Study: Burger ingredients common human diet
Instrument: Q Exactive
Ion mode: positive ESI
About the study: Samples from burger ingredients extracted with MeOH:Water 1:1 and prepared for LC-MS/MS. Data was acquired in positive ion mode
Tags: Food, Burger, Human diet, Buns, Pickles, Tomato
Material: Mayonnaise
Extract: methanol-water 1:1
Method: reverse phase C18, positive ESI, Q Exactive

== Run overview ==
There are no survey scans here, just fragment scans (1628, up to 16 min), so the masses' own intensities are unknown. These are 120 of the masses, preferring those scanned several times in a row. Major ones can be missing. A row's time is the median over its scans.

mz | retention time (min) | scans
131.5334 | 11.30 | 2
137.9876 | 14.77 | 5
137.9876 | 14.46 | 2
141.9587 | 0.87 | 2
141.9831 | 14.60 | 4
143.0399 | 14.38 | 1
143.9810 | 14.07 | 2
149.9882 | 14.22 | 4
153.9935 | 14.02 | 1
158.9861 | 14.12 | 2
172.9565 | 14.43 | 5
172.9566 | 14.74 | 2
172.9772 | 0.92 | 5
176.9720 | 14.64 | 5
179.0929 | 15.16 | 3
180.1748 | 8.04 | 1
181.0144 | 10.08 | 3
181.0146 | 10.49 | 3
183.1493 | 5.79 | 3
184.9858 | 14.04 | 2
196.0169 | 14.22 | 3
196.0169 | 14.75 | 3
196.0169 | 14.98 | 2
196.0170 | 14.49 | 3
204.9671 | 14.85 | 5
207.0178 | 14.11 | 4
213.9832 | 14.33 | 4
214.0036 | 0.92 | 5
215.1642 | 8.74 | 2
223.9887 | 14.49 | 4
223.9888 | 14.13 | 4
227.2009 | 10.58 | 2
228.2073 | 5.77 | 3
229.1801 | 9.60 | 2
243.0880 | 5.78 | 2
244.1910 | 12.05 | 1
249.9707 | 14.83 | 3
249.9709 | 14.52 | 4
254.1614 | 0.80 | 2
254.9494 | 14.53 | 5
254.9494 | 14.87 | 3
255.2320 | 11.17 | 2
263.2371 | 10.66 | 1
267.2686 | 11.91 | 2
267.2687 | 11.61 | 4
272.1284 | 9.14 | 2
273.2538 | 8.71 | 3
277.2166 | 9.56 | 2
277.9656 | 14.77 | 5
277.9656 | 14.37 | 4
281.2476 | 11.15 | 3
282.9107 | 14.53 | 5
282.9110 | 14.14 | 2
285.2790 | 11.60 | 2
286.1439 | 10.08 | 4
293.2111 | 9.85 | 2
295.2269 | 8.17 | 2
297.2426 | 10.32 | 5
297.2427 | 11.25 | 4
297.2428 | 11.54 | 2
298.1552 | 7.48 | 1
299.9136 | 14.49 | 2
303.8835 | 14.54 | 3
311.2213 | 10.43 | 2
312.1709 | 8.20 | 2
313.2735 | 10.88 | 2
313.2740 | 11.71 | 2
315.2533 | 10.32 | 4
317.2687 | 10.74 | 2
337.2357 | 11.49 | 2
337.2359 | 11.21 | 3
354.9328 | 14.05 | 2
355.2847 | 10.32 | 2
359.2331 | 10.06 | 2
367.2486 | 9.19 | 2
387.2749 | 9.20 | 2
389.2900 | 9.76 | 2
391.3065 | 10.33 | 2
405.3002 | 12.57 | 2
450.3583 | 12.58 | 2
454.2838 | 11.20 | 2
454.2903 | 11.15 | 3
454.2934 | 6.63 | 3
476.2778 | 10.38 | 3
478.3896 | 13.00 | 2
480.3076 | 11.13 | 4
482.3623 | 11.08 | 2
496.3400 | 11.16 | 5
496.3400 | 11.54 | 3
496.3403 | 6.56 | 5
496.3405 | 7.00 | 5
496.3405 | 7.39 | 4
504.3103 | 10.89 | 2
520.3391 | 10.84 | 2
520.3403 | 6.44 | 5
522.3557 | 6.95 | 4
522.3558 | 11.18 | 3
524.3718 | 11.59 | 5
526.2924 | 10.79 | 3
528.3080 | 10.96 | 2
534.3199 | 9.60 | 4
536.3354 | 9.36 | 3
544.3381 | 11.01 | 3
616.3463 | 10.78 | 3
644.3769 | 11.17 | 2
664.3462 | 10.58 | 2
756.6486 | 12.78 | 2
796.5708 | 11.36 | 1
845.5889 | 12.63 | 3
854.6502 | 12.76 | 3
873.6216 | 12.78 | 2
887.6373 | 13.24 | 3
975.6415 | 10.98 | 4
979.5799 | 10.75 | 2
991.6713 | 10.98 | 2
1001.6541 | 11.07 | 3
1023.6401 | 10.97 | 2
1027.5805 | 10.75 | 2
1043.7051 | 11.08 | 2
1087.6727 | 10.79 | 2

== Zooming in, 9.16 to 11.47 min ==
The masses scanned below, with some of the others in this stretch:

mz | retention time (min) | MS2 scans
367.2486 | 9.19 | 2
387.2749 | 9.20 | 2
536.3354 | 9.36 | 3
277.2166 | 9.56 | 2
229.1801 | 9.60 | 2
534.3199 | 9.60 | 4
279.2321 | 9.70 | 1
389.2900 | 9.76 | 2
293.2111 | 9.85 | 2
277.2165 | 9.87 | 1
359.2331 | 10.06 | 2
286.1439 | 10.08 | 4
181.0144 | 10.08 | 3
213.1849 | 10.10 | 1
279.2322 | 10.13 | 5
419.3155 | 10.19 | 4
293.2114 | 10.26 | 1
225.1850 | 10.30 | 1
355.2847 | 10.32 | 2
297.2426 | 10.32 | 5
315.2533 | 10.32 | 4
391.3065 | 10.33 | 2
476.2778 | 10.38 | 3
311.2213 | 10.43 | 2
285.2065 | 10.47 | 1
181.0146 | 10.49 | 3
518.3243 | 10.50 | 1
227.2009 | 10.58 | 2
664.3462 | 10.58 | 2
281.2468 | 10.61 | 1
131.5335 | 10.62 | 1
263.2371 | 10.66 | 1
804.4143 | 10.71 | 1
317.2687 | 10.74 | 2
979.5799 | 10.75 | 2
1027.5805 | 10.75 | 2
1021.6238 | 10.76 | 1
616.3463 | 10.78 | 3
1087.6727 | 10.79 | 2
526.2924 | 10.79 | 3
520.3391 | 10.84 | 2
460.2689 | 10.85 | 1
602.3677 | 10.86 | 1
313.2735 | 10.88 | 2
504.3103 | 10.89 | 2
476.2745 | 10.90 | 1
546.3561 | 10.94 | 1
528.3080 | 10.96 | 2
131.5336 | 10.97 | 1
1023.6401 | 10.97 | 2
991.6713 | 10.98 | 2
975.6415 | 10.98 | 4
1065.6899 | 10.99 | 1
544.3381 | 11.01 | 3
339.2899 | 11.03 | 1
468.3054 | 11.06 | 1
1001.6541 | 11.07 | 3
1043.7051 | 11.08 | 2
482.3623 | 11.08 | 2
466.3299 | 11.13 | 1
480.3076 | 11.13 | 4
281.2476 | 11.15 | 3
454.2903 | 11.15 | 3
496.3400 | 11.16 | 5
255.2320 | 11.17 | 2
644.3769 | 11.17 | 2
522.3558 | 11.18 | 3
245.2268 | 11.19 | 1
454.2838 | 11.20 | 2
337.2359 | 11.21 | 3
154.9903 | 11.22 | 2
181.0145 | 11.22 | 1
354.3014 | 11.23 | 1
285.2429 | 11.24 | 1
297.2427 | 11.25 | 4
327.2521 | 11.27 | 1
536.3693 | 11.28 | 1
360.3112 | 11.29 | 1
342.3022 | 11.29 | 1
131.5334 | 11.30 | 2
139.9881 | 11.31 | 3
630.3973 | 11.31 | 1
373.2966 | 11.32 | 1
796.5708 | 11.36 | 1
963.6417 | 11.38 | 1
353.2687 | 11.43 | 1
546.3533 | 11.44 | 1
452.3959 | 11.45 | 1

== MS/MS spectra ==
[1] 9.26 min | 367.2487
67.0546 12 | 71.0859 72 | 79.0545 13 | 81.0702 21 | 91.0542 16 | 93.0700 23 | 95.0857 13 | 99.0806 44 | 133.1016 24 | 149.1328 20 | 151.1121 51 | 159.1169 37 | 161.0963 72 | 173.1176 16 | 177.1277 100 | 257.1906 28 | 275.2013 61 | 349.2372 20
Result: The ion is C21H35O5+.
Annotated peaks:
- m/z 349.2372 C21H33O4+
- m/z 275.2013 C18H27O2+
- m/z 257.1906 C18H25O+
- m/z 177.1277 C12H17O+
- m/z 173.1176 C9H17O3+
- m/z 161.0963 C11H13O+
- m/z 159.1169 C12H15+
- m/z 151.1121 C10H15O+
- m/z 149.1328 C11H17+
- m/z 133.1016 C10H13+
- m/z 99.0806 C6H11O+
- m/z 95.0857 C7H11+
- m/z 93.0700 C7H9+
- m/z 91.0542 C7H7+
- m/z 81.0702 C6H9+
- m/z 79.0545 C6H7+
- m/z 71.0859 C5H11+
- m/z 67.0546 C5H7+

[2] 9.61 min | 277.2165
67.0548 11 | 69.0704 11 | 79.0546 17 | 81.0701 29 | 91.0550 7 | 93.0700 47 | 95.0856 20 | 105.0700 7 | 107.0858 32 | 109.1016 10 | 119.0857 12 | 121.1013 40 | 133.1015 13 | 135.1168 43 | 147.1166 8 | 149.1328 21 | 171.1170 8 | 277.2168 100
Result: The ion is C18H29O2+.
Annotated peaks:
- m/z 277.2168 C18H29O2+ (precursor)
- m/z 149.1328 C11H17+
- m/z 147.1166 C11H15+
- m/z 135.1168 C10H15+
- m/z 133.1015 C10H13+
- m/z 121.1013 C9H13+
- m/z 119.0857 C9H11+
- m/z 109.1016 C8H13+
- m/z 107.0858 C8H11+
- m/z 105.0700 C8H9+
- m/z 95.0856 C7H11+
- m/z 93.0700 C7H9+
- m/z 91.0550 C7H7+
- m/z 81.0701 C6H9+
- m/z 79.0546 C6H7+
- m/z 69.0704 C5H9+
- m/z 67.0548 C5H7+

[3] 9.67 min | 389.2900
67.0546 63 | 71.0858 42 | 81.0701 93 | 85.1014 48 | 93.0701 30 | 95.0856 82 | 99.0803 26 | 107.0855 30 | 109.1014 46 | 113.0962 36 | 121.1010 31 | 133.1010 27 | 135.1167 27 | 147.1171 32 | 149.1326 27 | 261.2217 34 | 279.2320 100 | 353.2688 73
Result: Likely formula C21H40O6 ([M+H]+, ion C21H41O6+). Likely class: Fatty Acyls.
Annotated peaks:
- m/z 353.2688 C21H37O4+
- m/z 279.2320 C18H31O2+
- m/z 261.2217 C18H29O+
- m/z 149.1326 C11H17+
- m/z 147.1171 C11H15+
- m/z 135.1167 C10H15+
- m/z 133.1010 C10H13+
- m/z 121.1010 C9H13+
- m/z 113.0962 C7H13O+
- m/z 109.1014 C8H13+
- m/z 107.0855 C8H11+
- m/z 99.0803 C6H11O+
- m/z 95.0856 C7H11+
- m/z 93.0701 C7H9+
- m/z 85.1014 C6H13+
- m/z 81.0701 C6H9+
- m/z 71.0858 C5H11+
- m/z 67.0546 C5H7+

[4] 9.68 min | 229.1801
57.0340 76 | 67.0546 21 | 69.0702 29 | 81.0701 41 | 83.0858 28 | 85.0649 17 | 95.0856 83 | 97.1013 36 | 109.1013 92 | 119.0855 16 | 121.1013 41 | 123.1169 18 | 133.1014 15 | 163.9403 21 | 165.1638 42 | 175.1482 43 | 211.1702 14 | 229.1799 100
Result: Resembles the [M+H]+ spectrum of FA 18:2;O (m/z 297.2424); the precursor differs by -C5H8. (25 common, 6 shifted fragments) So [M+H]+ of C13H24O3. The link is tentative.
Annotated peaks:
- m/z 229.1799 C13H25O3+ (precursor)
- m/z 211.1702 C13H23O2+
- m/z 175.1482 C13H19+
- m/z 133.1014 C10H13+
- m/z 123.1169 C9H15+
- m/z 121.1013 C9H13+
- m/z 119.0855 C9H11+
- m/z 109.1013 C8H13+
- m/z 97.1013 C7H13+
- m/z 95.0856 C7H11+
- m/z 85.0649 C5H9O+
- m/z 83.0858 C6H11+
- m/z 81.0701 C6H9+
- m/z 69.0702 C5H9+
- m/z 67.0546 C5H7+
- m/z 57.0340 C3H5O+

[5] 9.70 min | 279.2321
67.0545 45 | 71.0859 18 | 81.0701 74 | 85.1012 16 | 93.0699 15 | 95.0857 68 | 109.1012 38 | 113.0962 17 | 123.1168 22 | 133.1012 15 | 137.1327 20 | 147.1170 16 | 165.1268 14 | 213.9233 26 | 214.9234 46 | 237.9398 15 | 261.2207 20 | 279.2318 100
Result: The ion is C18H31O2+. Likely class: Fatty Acyls.
Annotated peaks:
- m/z 279.2318 C18H31O2+ (precursor)
- m/z 261.2207 C18H29O+
- m/z 165.1268 C11H17O+
- m/z 147.1170 C11H15+
- m/z 137.1327 C10H17+
- m/z 133.1012 C10H13+
- m/z 123.1168 C9H15+
- m/z 113.0962 C7H13O+
- m/z 109.1012 C8H13+
- m/z 95.0857 C7H11+
- m/z 93.0699 C7H9+
- m/z 85.1012 C6H13+
- m/z 81.0701 C6H9+
- m/z 71.0859 C5H11+
- m/z 67.0545 C5H7+

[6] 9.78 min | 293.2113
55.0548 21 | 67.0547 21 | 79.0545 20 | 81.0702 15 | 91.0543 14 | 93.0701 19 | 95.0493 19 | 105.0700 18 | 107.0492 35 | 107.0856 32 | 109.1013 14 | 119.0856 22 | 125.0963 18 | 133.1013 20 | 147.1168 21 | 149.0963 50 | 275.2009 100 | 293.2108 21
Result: The ion is C18H29O3+. Likely class: Fatty Acyls.
Annotated peaks:
- m/z 293.2108 C18H29O3+ (precursor)
- m/z 275.2009 C18H27O2+
- m/z 149.0963 C10H13O+
- m/z 147.1168 C11H15+
- m/z 133.1013 C10H13+
- m/z 125.0963 C8H13O+
- m/z 119.0856 C9H11+
- m/z 109.1013 C8H13+
- m/z 107.0856 C8H11+
- m/z 107.0492 C7H7O+
- m/z 105.0700 C8H9+
- m/z 95.0493 C6H7O+
- m/z 93.0701 C7H9+
- m/z 91.0543 C7H7+
- m/z 81.0702 C6H9+
- m/z 79.0545 C6H7+
- m/z 67.0547 C5H7+
- m/z 55.0548 C4H7+

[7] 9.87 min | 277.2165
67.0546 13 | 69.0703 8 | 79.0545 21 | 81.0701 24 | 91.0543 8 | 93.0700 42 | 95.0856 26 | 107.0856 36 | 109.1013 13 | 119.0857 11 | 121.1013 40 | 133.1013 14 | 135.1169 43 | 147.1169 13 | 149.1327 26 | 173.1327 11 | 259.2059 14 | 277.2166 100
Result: The ion is C18H29O2+.
Annotated peaks:
- m/z 277.2166 C18H29O2+ (precursor)
- m/z 259.2059 C18H27O+
- m/z 173.1327 C13H17+
- m/z 149.1327 C11H17+
- m/z 147.1169 C11H15+
- m/z 135.1169 C10H15+
- m/z 133.1013 C10H13+
- m/z 121.1013 C9H13+
- m/z 119.0857 C9H11+
- m/z 109.1013 C8H13+
- m/z 107.0856 C8H11+
- m/z 95.0856 C7H11+
- m/z 93.0700 C7H9+
- m/z 91.0543 C7H7+
- m/z 81.0701 C6H9+
- m/z 79.0545 C6H7+
- m/z 69.0703 C5H9+
- m/z 67.0546 C5H7+

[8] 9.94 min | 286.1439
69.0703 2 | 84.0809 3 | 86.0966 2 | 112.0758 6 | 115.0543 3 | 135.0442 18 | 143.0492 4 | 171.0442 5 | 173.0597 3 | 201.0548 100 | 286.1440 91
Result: Neutral formula C17H19NO3 ([M+H]+); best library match Piperine, SMILES O=C(C=CC=Cc1ccc2c(c1)OCO2)N1CCCCC1. (Alkaloids and derivatives).
Annotated peaks:
- m/z 286.1440 C17H20NO3+ (precursor)
- m/z 201.0548 C12H9O3+ from *C(=O)C=CC=Cc1ccc2c(c1)OCO2
- m/z 173.0597 C11H9O2+ from *C=CC=Cc1ccc2c(c1)OCO2
- m/z 171.0442 C11H7O2+
- m/z 143.0492 C10H7O+
- m/z 135.0442 C8H7O2+
- m/z 115.0543 C9H7+
- m/z 112.0758 C6H10NO+ from *C(=O)N1CCCCC1
- m/z 86.0966 C5H12N+ from *N1CCCCC1
- m/z 84.0809 C5H10N+ tetrahydropyridinium (piperidine type)

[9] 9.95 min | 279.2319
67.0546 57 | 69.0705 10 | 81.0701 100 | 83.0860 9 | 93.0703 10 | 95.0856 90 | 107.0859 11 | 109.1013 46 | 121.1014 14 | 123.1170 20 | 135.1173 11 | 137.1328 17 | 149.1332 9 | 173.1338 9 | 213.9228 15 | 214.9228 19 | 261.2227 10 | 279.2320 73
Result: The ion is C18H31O2+. Likely class: Fatty Acyls. Possibly formed in the source.
Annotated peaks:
- m/z 279.2320 C18H31O2+ (precursor)
- m/z 149.1332 C11H17+
- m/z 137.1328 C10H17+
- m/z 135.1173 C10H15+
- m/z 123.1170 C9H15+
- m/z 121.1014 C9H13+
- m/z 109.1013 C8H13+
- m/z 107.0859 C8H11+
- m/z 95.0856 C7H11+
- m/z 93.0703 C7H9+
- m/z 83.0860 C6H11+
- m/z 81.0701 C6H9+
- m/z 69.0705 C5H9+
- m/z 67.0546 C5H7+

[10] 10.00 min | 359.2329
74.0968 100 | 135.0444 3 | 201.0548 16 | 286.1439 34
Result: Likely formula C21H30N2O3 ([M+H]+, ion C21H31N2O3+).
Annotated peaks:
- m/z 286.1439 C17H20NO3+
- m/z 201.0548 C12H9O3+
- m/z 74.0968 C4H12N+

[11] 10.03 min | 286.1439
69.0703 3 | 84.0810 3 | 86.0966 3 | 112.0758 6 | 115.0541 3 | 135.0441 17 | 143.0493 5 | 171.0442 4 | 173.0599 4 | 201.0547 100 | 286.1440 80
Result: [M+H]+, C17H19NO3, O=C(C=CC=Cc1ccc2c(c1)OCO2)N1CCCCC1, Piperine [level 2] Stereochemistry is not determined. Belongs to Alkaloids and derivatives.
Annotated peaks:
- m/z 286.1440 C17H20NO3+ (precursor)
- m/z 201.0547 C12H9O3+ from *C(=O)C=CC=Cc1ccc2c(c1)OCO2
- m/z 173.0599 C11H9O2+ from *C=CC=Cc1ccc2c(c1)OCO2
- m/z 171.0442 C11H7O2+
- m/z 143.0493 C10H7O+
- m/z 135.0441 C8H7O2+
- m/z 115.0541 C9H7+
- m/z 112.0758 C6H10NO+ from *C(=O)N1CCCCC1
- m/z 86.0966 C5H12N+ from *N1CCCCC1
- m/z 84.0810 C5H10N+ tetrahydropyridinium (piperidine type)

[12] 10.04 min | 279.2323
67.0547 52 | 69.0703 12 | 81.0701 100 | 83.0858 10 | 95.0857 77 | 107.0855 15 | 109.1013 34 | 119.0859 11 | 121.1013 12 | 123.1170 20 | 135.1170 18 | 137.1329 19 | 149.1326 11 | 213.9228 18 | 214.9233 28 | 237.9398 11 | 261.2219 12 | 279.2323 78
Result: The ion is C18H31O2+. Possibly formed in the source.
Annotated peaks:
- m/z 279.2323 C18H31O2+ (precursor)
- m/z 261.2219 C18H29O+
- m/z 149.1326 C11H17+
- m/z 137.1329 C10H17+
- m/z 135.1170 C10H15+
- m/z 123.1170 C9H15+
- m/z 121.1013 C9H13+
- m/z 119.0859 C9H11+
- m/z 109.1013 C8H13+
- m/z 107.0855 C8H11+
- m/z 95.0857 C7H11+
- m/z 83.0858 C6H11+
- m/z 81.0701 C6H9+
- m/z 69.0703 C5H9+
- m/z 67.0547 C5H7+

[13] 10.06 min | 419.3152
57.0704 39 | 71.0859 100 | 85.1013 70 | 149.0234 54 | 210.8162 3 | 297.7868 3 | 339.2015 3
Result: Formula C26H42O4 ([M+H]+), rings plus double bonds: 6. No structure assigned.
Annotated peaks:
- m/z 149.0234 C8H5O3+
- m/z 85.1013 C6H13+
- m/z 71.0859 C5H11+
- m/z 57.0704 C4H9+

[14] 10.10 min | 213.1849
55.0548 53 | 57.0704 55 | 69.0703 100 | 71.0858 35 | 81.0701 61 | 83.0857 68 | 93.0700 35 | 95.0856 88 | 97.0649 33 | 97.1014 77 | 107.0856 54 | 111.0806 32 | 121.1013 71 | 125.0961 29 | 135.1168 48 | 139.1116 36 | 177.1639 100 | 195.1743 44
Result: The ion is C13H25O2+.
Annotated peaks:
- m/z 195.1743 C13H23O+
- m/z 177.1639 C13H21+
- m/z 139.1116 C9H15O+
- m/z 135.1168 C10H15+
- m/z 125.0961 C8H13O+
- m/z 111.0806 C7H11O+
- m/z 107.0856 C8H11+
- m/z 97.1014 C7H13+
- m/z 97.0649 C6H9O+
- m/z 95.0856 C7H11+
- m/z 93.0700 C7H9+
- m/z 83.0857 C6H11+
- m/z 81.0701 C6H9+
- m/z 71.0858 C5H11+
- m/z 69.0703 C5H9+
- m/z 57.0704 C4H9+
- m/z 55.0548 C4H7+
Possible structures (probability):
- 13-Hydroxytridecanoic acid, O=C(O)CCCCCCCCCCCCO as [M+H-H2O]+: 0.04
- delta-Tridecalactone, CCCCCCCCC1CCCC(=O)O1 as [M+H]+: 0.04
- 8-hydroxytridecanoic acid, CCCCCC(O)CCCCCCC(=O)O as [M+H-H2O]+: 0.03
- other: 0.89

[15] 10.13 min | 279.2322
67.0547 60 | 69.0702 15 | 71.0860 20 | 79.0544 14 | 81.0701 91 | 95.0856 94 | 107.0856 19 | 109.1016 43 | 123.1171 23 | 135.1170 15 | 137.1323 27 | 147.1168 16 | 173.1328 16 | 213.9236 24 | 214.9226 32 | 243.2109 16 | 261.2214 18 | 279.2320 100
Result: The ion is C18H31O2+. Likely class: Fatty Acyls. Possibly formed in the source.
Annotated peaks:
- m/z 279.2320 C18H31O2+ (precursor)
- m/z 261.2214 C18H29O+
- m/z 243.2109 C18H27+
- m/z 147.1168 C11H15+
- m/z 137.1323 C10H17+
- m/z 135.1170 C10H15+
- m/z 123.1171 C9H15+
- m/z 109.1016 C8H13+
- m/z 107.0856 C8H11+
- m/z 95.0856 C7H11+
- m/z 81.0701 C6H9+
- m/z 79.0544 C6H7+
- m/z 71.0860 C5H11+
- m/z 69.0702 C5H9+
- m/z 67.0547 C5H7+

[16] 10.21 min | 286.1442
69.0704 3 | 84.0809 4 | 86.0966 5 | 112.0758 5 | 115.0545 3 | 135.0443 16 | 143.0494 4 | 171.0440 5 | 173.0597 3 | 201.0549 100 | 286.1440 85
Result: C17H19NO3, seen as [M+H]+. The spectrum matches Piperine, O=C(C=CC=Cc1ccc2c(c1)OCO2)N1CCCCC1 (MSI level 2). No standard was run, so an isomer is possible. Compound class: Alkaloids and derivatives.
Annotated peaks:
- m/z 286.1440 C17H20NO3+ (precursor)
- m/z 201.0549 C12H9O3+ from *C(=O)C=CC=Cc1ccc2c(c1)OCO2
- m/z 173.0597 C11H9O2+ from *C=CC=Cc1ccc2c(c1)OCO2
- m/z 171.0440 C11H7O2+
- m/z 143.0494 C10H7O+
- m/z 135.0443 C8H7O2+
- m/z 115.0545 C9H7+
- m/z 112.0758 C6H10NO+ from *C(=O)N1CCCCC1
- m/z 86.0966 C5H12N+ from *N1CCCCC1
- m/z 84.0809 C5H10N+ tetrahydropyridinium (piperidine type)

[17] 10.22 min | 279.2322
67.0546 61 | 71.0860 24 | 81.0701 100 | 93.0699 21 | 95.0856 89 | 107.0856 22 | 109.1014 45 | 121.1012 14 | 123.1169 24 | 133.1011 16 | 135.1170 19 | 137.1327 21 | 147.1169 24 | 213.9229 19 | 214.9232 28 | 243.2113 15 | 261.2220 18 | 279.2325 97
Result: The ion is C18H31O2+. Likely class: Fatty Acyls.
Annotated peaks:
- m/z 279.2325 C18H31O2+ (precursor)
- m/z 261.2220 C18H29O+
- m/z 243.2113 C18H27+
- m/z 147.1169 C11H15+
- m/z 137.1327 C10H17+
- m/z 135.1170 C10H15+
- m/z 133.1011 C10H13+
- m/z 123.1169 C9H15+
- m/z 121.1012 C9H13+
- m/z 109.1014 C8H13+
- m/z 107.0856 C8H11+
- m/z 95.0856 C7H11+
- m/z 93.0699 C7H9+
- m/z 81.0701 C6H9+
- m/z 71.0860 C5H11+
- m/z 67.0546 C5H7+

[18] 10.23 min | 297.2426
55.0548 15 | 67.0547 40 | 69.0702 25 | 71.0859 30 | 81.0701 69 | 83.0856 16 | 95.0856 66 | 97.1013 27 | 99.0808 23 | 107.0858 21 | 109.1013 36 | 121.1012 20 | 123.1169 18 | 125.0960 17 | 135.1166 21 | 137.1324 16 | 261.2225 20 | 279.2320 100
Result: The ion is C18H33O3+.
Annotated peaks:
- m/z 279.2320 C18H31O2+
- m/z 261.2225 C18H29O+
- m/z 137.1324 C10H17+
- m/z 135.1166 C10H15+
- m/z 125.0960 C8H13O+
- m/z 123.1169 C9H15+
- m/z 121.1012 C9H13+
- m/z 109.1013 C8H13+
- m/z 107.0858 C8H11+
- m/z 99.0808 C6H11O+
- m/z 97.1013 C7H13+
- m/z 95.0856 C7H11+
- m/z 83.0856 C6H11+
- m/z 81.0701 C6H9+
- m/z 71.0859 C5H11+
- m/z 69.0702 C5H9+
- m/z 67.0547 C5H7+
- m/z 55.0548 C4H7+

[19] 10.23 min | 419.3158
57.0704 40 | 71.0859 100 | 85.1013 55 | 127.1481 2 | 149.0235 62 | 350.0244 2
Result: Formula only (level 4): C26H42O4, [M+H]+.
Annotated peaks:
- m/z 149.0235 C8H5O3+
- m/z 85.1013 C6H13+
- m/z 71.0859 C5H11+
- m/z 57.0704 C4H9+

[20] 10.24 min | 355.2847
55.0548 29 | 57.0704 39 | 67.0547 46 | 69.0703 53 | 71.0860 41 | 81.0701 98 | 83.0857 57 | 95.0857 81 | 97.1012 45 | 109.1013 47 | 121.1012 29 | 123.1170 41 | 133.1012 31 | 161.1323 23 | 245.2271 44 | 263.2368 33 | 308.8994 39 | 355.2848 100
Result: The ion is C21H39O4+.
Annotated peaks:
- m/z 355.2848 C21H39O4+ (precursor)
- m/z 263.2368 C18H31O+
- m/z 245.2271 C18H29+
- m/z 161.1323 C12H17+
- m/z 133.1012 C10H13+
- m/z 123.1170 C9H15+
- m/z 121.1012 C9H13+
- m/z 109.1013 C8H13+
- m/z 97.1012 C7H13+
- m/z 95.0857 C7H11+
- m/z 83.0857 C6H11+
- m/z 81.0701 C6H9+
- m/z 71.0860 C5H11+
- m/z 69.0703 C5H9+
- m/z 67.0547 C5H7+
- m/z 57.0704 C4H9+
- m/z 55.0548 C4H7+

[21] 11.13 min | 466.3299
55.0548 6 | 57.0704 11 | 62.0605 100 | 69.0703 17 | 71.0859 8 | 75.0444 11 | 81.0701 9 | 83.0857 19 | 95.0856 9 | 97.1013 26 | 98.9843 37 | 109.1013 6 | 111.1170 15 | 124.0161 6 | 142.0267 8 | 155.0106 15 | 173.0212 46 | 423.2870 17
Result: Likely formula C23H48NO6P ([M+H]+, ion C23H49NO6P+). Likely class: Glycerophospholipids.
Annotated peaks:
- m/z 423.2870 C21H44O6P+
- m/z 173.0212 C3H10O6P+
- m/z 155.0106 C3H8O5P+
- m/z 142.0267 C2H9NO4P+
- m/z 124.0161 C2H7NO3P+
- m/z 111.1170 C8H15+
- m/z 109.1013 C8H13+
- m/z 98.9843 H4O4P+
- m/z 97.1013 C7H13+
- m/z 95.0856 C7H11+
- m/z 83.0857 C6H11+
- m/z 81.0701 C6H9+
- m/z 75.0444 C3H7O2+
- m/z 71.0859 C5H11+
- m/z 69.0703 C5H9+
- m/z 62.0605 C2H8NO+
- m/z 57.0704 C4H9+
- m/z 55.0548 C4H7+

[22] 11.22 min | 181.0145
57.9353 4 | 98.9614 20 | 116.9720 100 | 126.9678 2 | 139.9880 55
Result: Reads as inorganic or metal-containing ion.

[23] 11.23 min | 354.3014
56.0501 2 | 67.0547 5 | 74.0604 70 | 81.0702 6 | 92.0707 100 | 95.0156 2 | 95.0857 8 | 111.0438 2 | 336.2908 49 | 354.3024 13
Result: Probably FA 18:2 amide of serinol, C21H39NO3, as [M+H]+.
Annotated peaks:
- m/z 354.3024 C21H40NO3+ (precursor)
- m/z 336.2908 C21H38NO2+
- m/z 95.0857 C7H11+
- m/z 92.0707 C3H10NO2+
- m/z 81.0702 C6H9+
- m/z 74.0604 C3H8NO+
- m/z 67.0547 C5H7+

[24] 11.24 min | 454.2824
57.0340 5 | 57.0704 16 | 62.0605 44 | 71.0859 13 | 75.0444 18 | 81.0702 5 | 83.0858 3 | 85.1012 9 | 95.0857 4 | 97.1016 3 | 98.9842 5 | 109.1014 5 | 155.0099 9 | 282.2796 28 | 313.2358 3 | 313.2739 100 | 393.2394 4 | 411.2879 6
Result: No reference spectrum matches. Formula: undetermined. Fragments with one fitting formula: 85.1012 C6H13+, 75.0444 C3H7O2+, 71.0859 C5H11+, 62.0605 C2H8NO+, 57.0704 C4H9+, 57.0340 C3H5O+.

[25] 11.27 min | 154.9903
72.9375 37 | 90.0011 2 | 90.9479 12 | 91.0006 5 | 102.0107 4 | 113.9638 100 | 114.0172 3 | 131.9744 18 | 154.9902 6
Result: Reads as inorganic or metal-containing ion.

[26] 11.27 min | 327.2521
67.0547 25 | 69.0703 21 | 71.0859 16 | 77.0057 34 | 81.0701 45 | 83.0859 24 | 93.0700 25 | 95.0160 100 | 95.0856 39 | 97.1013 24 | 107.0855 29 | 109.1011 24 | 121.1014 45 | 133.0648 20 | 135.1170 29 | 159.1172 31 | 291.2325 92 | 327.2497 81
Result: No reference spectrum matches. Formula: undetermined. Fragments with one fitting formula: 135.1170 C10H15+, 121.1014 C9H13+, 109.1011 C8H13+, 107.0855 C8H11+, 97.1013 C7H13+, 95.0856 C7H11+, 93.0700 C7H9+, 83.0859 C6H11+, 81.0701 C6H9+, 71.0859 C5H11+, 69.0703 C5H9+, 67.0547 C5H7+.

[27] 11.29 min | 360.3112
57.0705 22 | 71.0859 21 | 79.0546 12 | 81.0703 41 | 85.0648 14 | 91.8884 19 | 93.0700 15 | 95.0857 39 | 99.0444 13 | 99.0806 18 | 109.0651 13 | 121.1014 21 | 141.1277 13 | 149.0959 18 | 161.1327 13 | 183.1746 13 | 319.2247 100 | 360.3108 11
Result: Ion formula probably C20H42NO4+. This ion alone may not settle the call.
Annotated peaks:
- m/z 360.3108 C20H42NO4+ (precursor)
- m/z 183.1746 C12H23O+
- m/z 161.1327 C12H17+
- m/z 149.0959 C10H13O+
- m/z 141.1277 C9H17O+
- m/z 121.1014 C9H13+
- m/z 109.0651 C7H9O+
- m/z 99.0806 C6H11O+
- m/z 99.0444 C5H7O2+
- m/z 95.0857 C7H11+
- m/z 93.0700 C7H9+
- m/z 85.0648 C5H9O+
- m/z 81.0703 C6H9+
- m/z 79.0546 C6H7+
- m/z 71.0859 C5H11+
- m/z 57.0705 C4H9+

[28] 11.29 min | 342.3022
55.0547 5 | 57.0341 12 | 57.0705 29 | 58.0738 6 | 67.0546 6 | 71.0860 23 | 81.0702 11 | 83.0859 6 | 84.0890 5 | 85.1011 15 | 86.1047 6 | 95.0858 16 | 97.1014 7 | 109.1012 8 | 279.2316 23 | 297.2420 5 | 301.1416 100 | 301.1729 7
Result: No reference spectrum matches. Formula: undetermined. Fragments with one fitting formula: 109.1012 C8H13+, 97.1014 C7H13+, 95.0858 C7H11+, 85.1011 C6H13+, 83.0859 C6H11+, 81.0702 C6H9+, 71.0860 C5H11+, 67.0546 C5H7+, 57.0705 C4H9+, 57.0341 C3H5O+, 55.0547 C4H7+.

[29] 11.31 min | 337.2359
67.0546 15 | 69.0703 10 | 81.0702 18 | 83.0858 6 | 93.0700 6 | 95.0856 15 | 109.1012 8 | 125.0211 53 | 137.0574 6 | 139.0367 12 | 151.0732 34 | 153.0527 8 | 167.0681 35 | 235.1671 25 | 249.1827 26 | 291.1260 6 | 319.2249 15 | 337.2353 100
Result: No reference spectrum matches. Candidate ion formulas, none certain: C18H34NaO4+ 0.08. Neutral losses: H2O to 319.2249. Fragments with one fitting formula: 109.1012 C8H13+, 95.0856 C7H11+, 93.0700 C7H9+, 83.0858 C6H11+, 81.0702 C6H9+, 69.0703 C5H9+, 67.0546 C5H7+.

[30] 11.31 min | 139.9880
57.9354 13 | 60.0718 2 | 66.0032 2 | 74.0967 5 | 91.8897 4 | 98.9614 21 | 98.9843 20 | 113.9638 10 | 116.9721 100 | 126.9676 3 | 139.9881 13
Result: Reads as inorganic or metal-containing ion.

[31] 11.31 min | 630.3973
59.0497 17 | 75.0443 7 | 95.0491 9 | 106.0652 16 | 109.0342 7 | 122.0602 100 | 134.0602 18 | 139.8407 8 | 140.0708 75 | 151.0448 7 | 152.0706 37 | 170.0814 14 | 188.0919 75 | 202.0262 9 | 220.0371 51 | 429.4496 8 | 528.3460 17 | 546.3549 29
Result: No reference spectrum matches. Candidate ion formulas, none certain: C29H61NO11P+ 0.21. Fragments with one fitting formula: 170.0814 C8H12NO3+, 152.0706 C8H10NO2+, 140.0708 C7H10NO2+, 122.0602 C7H8NO+, 106.0652 C7H8N+, 95.0491 C6H7O+, 75.0443 C3H7O2+, 59.0497 C3H7O+.

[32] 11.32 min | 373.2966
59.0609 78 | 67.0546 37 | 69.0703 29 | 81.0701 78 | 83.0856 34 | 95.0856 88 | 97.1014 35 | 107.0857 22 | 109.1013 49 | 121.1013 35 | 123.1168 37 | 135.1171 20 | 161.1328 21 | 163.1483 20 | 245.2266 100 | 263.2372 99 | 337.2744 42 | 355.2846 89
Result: Tentatively the lipid MG 18:1;O (C21H40O5, [M+H]+).
Annotated peaks:
- m/z 355.2846 C21H39O4+
- m/z 337.2744 C21H37O3+
- m/z 263.2372 C18H31O+
- m/z 245.2266 C18H29+
- m/z 163.1483 C12H19+
- m/z 161.1328 C12H17+
- m/z 135.1171 C10H15+
- m/z 123.1168 C9H15+
- m/z 121.1013 C9H13+
- m/z 109.1013 C8H13+
- m/z 107.0857 C8H11+
- m/z 97.1014 C7H13+
- m/z 95.0856 C7H11+
- m/z 83.0856 C6H11+
- m/z 81.0701 C6H9+
- m/z 69.0703 C5H9+
- m/z 67.0546 C5H7+

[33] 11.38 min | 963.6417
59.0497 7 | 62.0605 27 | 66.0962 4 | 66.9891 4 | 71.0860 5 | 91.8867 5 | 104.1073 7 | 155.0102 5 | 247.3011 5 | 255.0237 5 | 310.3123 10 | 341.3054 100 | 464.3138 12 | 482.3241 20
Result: Ion formula probably C46H97N2O14P2+. Likely class: Glycerophospholipids.
Annotated peaks:
- m/z 482.3241 C23H49NO7P+
- m/z 464.3138 C23H47NO6P+
- m/z 341.3054 C21H41O3+
- m/z 155.0102 C3H8O5P+
- m/z 104.1073 C5H14NO+
- m/z 71.0860 C5H11+
- m/z 62.0605 C2H8NO+
- m/z 59.0497 C3H7O+

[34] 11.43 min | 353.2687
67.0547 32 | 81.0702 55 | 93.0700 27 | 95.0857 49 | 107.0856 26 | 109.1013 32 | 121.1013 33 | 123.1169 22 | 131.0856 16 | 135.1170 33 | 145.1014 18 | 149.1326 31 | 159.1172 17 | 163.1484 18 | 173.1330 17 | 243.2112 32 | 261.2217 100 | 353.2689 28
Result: Tentatively the lipid MG 18:3 (C21H36O4, [M+H]+).
Annotated peaks:
- m/z 353.2689 C21H37O4+ (precursor)
- m/z 261.2217 C18H29O+
- m/z 243.2112 C18H27+
- m/z 173.1330 C13H17+
- m/z 163.1484 C12H19+
- m/z 159.1172 C12H15+
- m/z 149.1326 C11H17+
- m/z 145.1014 C11H13+
- m/z 135.1170 C10H15+
- m/z 131.0856 C10H11+
- m/z 123.1169 C9H15+
- m/z 121.1013 C9H13+
- m/z 109.1013 C8H13+
- m/z 107.0856 C8H11+
- m/z 95.0857 C7H11+
- m/z 93.0700 C7H9+
- m/z 81.0702 C6H9+
- m/z 67.0547 C5H7+

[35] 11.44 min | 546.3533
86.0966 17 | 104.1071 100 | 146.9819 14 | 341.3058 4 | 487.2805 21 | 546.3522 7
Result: Likely formula C26H54NO7P ([M+Na]+, ion C26H54NNaO7P+). Likely class: Glycerophospholipids.
Annotated peaks:
- m/z 546.3522 C26H54NNaO7P+ (precursor)
- m/z 487.2805 C23H45NaO7P+
- m/z 341.3058 C21H41O3+
- m/z 146.9819 C2H5NaO4P+
- m/z 104.1071 C5H14NO+
- m/z 86.0966 C5H12N+

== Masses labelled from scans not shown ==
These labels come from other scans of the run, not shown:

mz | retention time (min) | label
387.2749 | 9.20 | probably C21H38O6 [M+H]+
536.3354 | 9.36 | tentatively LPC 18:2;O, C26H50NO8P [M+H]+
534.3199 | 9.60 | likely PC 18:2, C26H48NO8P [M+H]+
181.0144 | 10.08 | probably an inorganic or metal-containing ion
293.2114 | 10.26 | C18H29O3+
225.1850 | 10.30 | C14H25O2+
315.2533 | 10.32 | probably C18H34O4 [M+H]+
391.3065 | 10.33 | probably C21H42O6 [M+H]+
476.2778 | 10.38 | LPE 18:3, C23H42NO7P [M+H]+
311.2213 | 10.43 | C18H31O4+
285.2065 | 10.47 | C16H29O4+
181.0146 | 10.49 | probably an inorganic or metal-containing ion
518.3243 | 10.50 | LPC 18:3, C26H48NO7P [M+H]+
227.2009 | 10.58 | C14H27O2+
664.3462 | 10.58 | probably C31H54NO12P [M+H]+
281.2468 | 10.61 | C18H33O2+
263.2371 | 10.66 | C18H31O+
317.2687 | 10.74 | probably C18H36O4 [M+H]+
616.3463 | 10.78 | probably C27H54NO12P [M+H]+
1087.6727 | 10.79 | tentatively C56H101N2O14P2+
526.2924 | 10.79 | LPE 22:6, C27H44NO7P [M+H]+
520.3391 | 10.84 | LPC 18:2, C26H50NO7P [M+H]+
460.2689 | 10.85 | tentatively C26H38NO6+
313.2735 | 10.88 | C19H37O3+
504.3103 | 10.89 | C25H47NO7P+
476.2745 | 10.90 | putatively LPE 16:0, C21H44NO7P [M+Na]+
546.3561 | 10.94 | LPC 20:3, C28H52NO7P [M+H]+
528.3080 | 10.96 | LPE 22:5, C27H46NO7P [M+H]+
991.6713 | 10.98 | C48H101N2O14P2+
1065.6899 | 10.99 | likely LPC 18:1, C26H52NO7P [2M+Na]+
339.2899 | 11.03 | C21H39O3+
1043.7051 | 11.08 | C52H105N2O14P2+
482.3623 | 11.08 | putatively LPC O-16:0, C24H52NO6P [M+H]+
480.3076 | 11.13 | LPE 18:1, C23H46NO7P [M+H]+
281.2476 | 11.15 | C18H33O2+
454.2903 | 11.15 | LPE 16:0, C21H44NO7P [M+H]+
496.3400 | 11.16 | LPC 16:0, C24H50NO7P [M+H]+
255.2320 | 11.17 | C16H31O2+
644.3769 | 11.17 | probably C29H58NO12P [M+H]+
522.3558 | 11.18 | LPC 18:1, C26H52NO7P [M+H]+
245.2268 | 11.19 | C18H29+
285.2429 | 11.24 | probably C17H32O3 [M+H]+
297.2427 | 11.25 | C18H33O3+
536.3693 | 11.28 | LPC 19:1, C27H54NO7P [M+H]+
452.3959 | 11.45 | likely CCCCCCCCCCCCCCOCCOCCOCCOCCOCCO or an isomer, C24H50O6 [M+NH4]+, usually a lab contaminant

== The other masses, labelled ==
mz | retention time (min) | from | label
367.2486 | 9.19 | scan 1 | C21H35O5+
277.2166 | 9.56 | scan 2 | C18H29O2+
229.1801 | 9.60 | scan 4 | probably C13H24O3 [M+H]+
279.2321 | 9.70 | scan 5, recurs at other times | C18H31O2+ (perhaps background, or a peak's tail)
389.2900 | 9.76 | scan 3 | probably C21H40O6 [M+H]+
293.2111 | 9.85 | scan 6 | C18H29O3+
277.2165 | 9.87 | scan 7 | C18H29O2+
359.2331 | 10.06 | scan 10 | probably C21H30N2O3 [M+H]+
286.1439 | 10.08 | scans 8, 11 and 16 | putatively Piperine, C17H19NO3 [M+H]+
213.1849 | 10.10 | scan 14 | C13H25O2+
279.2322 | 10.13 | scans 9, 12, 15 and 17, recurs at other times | C18H31O2+ (perhaps background, or a peak's tail)
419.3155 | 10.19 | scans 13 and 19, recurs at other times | probably C26H42O4 [M+H]+ (perhaps background, or a peak's tail)
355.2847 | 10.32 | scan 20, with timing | probably [M+H-2H2O]+ of the molecule that gives 391.3065 (C21H42O6)
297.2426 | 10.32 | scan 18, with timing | probably [M+H-H2O]+ of the molecule that gives 315.2533 (C18H34O4)
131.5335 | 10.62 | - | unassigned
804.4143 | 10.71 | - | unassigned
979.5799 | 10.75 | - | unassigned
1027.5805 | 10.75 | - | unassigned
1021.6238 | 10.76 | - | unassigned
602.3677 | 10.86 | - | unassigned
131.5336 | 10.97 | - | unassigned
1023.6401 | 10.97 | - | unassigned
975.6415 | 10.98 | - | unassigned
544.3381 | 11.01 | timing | probably [M+Na]+ of the molecule that gives 1065.6899 (likely LPC 18:1)
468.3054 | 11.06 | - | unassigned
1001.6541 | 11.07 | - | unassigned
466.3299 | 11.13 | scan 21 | probably C23H48NO6P [M+H]+
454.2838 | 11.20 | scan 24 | unassigned
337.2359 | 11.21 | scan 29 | unassigned
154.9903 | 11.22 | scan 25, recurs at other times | probably an inorganic or metal-containing ion (perhaps background, or a peak's tail)
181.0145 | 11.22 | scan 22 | probably an inorganic or metal-containing ion
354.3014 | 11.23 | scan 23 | likely FA 18:2 amide of serinol, C21H39NO3 [M+H]+
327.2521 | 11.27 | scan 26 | unassigned
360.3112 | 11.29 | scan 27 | tentatively C20H42NO4+
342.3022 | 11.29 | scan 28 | unassigned
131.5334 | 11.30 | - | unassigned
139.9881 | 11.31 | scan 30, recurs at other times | probably an inorganic or metal-containing ion (perhaps background, or a peak's tail)
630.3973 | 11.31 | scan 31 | unassigned
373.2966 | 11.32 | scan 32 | tentatively MG 18:1;O, C21H40O5 [M+H]+
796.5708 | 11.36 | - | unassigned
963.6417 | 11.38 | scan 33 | tentatively C46H97N2O14P2+
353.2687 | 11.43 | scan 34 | tentatively MG 18:3, C21H36O4 [M+H]+
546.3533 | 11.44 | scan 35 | probably C26H54NO7P [M+Na]+

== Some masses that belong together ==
- At 10.32 min, 2 masses probably come from one molecule, C18H34O4: 315.2533 [M+H]+ and 297.2426 [M+H-H2O]+.
- At 10.33 min, 2 masses probably come from one molecule, C21H42O6: 391.3065 [M+H]+ and 355.2847 [M+H-2H2O]+.
- At 10.99 min, 2 masses probably come from one molecule, likely LPC 18:1 (C26H52NO7P): 1065.6899 [2M+Na]+ and 544.3381 [M+Na]+.